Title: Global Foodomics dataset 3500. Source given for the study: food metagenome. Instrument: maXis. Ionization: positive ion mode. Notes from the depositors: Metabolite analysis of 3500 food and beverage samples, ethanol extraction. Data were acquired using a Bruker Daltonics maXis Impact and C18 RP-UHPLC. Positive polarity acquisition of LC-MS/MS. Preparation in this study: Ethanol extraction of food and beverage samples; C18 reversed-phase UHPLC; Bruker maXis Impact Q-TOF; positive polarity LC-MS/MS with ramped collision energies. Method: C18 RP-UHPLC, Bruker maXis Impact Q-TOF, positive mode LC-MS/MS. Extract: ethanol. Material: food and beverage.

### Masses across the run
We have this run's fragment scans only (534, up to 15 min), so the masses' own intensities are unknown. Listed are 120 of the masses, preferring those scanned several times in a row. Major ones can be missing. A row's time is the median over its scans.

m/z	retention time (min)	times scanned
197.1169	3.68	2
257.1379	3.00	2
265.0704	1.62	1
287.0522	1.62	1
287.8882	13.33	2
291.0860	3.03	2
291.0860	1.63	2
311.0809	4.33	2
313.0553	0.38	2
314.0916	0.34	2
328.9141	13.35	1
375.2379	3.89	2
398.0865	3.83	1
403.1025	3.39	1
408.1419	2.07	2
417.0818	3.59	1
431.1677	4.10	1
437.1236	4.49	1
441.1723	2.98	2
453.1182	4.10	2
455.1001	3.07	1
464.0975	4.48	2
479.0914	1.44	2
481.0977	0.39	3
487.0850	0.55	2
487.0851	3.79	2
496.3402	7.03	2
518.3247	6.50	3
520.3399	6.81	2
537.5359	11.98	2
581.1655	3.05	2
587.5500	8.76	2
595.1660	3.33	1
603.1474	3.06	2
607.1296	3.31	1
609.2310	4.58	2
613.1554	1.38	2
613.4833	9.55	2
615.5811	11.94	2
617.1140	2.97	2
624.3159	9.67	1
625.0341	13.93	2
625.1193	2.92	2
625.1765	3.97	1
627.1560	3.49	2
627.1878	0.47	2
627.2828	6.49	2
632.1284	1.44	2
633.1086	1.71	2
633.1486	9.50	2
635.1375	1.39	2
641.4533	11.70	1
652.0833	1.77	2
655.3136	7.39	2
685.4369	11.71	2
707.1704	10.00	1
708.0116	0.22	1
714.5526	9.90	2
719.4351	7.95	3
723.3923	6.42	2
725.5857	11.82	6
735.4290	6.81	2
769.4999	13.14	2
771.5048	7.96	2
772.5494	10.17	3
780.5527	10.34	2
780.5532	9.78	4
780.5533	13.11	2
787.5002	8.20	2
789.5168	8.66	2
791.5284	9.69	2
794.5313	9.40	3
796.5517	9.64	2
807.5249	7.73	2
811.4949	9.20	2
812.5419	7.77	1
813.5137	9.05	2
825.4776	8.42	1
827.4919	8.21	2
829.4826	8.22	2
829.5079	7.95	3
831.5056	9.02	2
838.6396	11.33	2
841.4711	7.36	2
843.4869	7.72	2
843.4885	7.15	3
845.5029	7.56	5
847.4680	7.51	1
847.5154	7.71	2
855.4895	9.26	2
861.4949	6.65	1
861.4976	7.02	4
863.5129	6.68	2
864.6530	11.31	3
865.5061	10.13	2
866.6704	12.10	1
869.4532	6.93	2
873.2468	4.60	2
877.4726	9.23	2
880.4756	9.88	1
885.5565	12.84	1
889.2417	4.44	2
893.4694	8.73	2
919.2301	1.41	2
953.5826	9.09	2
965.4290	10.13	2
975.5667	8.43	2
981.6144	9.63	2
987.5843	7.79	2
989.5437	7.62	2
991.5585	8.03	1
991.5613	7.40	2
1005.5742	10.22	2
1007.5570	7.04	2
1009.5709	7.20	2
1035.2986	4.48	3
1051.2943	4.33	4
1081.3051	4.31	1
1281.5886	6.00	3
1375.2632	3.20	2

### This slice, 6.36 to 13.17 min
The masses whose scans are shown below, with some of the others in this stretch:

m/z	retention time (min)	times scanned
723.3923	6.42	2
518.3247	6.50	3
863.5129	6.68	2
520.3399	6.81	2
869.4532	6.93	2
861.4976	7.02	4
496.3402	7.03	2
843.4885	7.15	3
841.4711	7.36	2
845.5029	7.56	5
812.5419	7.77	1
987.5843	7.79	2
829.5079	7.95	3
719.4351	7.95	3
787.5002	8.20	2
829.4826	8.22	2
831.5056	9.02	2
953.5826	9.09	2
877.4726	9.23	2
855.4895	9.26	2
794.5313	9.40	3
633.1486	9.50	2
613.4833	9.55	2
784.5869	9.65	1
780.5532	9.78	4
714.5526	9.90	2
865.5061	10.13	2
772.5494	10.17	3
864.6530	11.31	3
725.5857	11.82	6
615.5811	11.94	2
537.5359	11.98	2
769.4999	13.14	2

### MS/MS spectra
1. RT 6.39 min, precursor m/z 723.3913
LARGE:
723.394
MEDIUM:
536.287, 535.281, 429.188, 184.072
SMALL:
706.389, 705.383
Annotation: C43H52FN4O5+ fits the precursor's mass; [M+H]+ of C43H51FN4O5. Structure not assigned.
Assigned peaks: 723.394 C43H52FN4O5+ precursor | 706.389 C43H51FN4O4+• | 705.383 C43H50FN4O4+ | 536.287 C34H38N3O3+

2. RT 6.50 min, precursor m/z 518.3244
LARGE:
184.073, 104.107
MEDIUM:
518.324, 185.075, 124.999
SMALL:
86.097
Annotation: Level 3: LPC 18:3 | C26H48NO7P | [M+H]+.
Assigned peaks: 518.324 C26H49NO7P+ precursor | 184.073 C5H15NO4P+ | 124.999 C2H6O4P+ | 104.107 C5H14NO+

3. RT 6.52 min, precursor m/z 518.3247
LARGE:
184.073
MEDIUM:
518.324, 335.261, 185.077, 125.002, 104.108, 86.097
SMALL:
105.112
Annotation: lysophosphatidylcholine; LPC 18:3; C26H48NO7P; [M+H]+. Double-bond position and branching are not determined.
Assigned peaks: 518.324 C26H49NO7P+ precursor | 184.073 C5H15NO4P+ | 104.108 C5H14NO+ | 86.097 C5H12N+

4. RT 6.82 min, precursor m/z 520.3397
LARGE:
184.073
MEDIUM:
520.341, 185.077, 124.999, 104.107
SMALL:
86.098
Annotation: Lipid: LPC 18:2 (C26H50NO7P, [M+H]+).
Assigned peaks: 520.341 C26H51NO7P+ precursor | 184.073 C5H15NO4P+ | 124.999 C2H6O4P+ | 104.107 C5H14NO+

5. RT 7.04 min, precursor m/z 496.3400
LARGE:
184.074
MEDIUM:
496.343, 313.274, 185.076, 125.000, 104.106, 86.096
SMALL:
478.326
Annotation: LPC 16:0, C24H50NO7P, [M+H]+; lysophosphatidylcholine by its class-specific fragments.
Assigned peaks: 496.343 C24H51NO7P+ precursor | 478.326 C24H49NO6P+ | 313.274 C19H37O3+ | 184.074 C5H15NO4P+ | 125.000 C2H6O4P+ | 104.106 C5H14NO+ | 86.096 C5H12N+

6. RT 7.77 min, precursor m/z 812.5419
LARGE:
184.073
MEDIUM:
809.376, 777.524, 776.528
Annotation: Probably PC 36:5;O2, C44H78NO10P, as [M+H]+.
Assigned peaks: 777.524 C44H76NO8P+• | 184.073 C5H15NO4P+

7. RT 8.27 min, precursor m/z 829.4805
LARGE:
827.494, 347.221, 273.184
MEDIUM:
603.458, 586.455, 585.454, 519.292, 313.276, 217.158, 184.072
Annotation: Tentative composition C41H75NaO13P+. A better scan would help confirm this.

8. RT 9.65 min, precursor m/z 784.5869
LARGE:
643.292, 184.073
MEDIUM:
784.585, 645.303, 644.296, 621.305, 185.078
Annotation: Likely formula C44H82NO8P ([M+H]+, ion C44H83NO8P+). Likely class: Glycerophospholipids.
Assigned peaks: 784.585 C44H83NO8P+ precursor | 184.073 C5H15NO4P+

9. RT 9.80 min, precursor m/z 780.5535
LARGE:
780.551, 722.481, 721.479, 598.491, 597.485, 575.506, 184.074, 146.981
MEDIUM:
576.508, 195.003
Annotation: The ion is C42H80NNaO8P+. Likely class: Glycerophospholipids.
Assigned peaks: 780.551 C42H80NNaO8P+ precursor | 721.479 C39H71NaO8P+ | 575.506 C40H65NO+• | 195.003 C3H9NaO6P+ | 146.981 C2H5NaO4P+

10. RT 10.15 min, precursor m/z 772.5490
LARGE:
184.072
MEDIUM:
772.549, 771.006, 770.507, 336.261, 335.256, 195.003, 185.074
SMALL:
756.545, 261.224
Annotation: [M+H]+ of PC 34:3;O, C42H78NO9P.
Assigned peaks: 772.549 C42H79NO9P+ precursor | 335.256 C21H35O3+ | 184.072 C5H15NO4P+

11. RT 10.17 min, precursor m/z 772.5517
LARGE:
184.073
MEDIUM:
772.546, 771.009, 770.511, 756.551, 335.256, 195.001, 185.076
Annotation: [M+H]+ of PC 34:3;O, C42H78NO9P.
Assigned peaks: 772.546 C42H79NO9P+ precursor | 335.256 C21H35O3+ | 184.073 C5H15NO4P+

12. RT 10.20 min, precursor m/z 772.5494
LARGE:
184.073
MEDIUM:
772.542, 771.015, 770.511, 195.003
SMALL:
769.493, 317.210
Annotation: [M+H]+ of PC 34:3;O, C42H78NO9P.
Assigned peaks: 772.542 C42H79NO9P+ precursor | 317.210 C20H29O3+ | 184.073 C5H15NO4P+

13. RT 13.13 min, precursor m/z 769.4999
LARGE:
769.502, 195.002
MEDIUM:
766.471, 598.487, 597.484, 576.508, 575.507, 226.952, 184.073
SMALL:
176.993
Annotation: Likely formula C40H75O10P ([M+Na]+, ion C40H75NaO10P+). Likely class: Glycerophospholipids.
Assigned peaks: 769.502 C40H75NaO10P+ precursor | 195.002 C3H9NaO6P+ | 176.993 C3H7NaO5P+

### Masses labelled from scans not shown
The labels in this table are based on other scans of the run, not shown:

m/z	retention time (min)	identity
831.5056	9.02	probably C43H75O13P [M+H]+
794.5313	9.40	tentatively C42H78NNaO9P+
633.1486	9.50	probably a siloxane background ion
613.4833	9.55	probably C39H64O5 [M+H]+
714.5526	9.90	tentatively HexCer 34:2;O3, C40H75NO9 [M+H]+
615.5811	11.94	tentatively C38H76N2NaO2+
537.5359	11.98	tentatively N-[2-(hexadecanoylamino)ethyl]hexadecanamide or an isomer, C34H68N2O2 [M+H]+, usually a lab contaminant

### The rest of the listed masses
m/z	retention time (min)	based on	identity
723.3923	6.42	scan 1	probably C43H51FN4O5 [M+H]+
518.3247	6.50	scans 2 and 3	LPC 18:3, C26H48NO7P [M+H]+
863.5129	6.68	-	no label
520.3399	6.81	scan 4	LPC 18:2, C26H50NO7P [M+H]+
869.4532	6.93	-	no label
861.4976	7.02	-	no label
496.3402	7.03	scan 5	LPC 16:0, C24H50NO7P [M+H]+
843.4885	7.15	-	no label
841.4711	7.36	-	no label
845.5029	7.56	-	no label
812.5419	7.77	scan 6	likely PC 36:5;O2, C44H78NO10P [M+H]+
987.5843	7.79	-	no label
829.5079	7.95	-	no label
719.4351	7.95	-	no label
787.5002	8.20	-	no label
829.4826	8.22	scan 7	tentatively C41H75NaO13P+
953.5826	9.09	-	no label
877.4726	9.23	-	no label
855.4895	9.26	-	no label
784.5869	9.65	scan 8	probably C44H82NO8P [M+H]+
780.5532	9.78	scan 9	C42H80NNaO8P+
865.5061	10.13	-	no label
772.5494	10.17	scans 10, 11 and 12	PC 34:3;O, C42H78NO9P [M+H]+
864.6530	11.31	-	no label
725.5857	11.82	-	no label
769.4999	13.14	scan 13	probably C40H75O10P [M+Na]+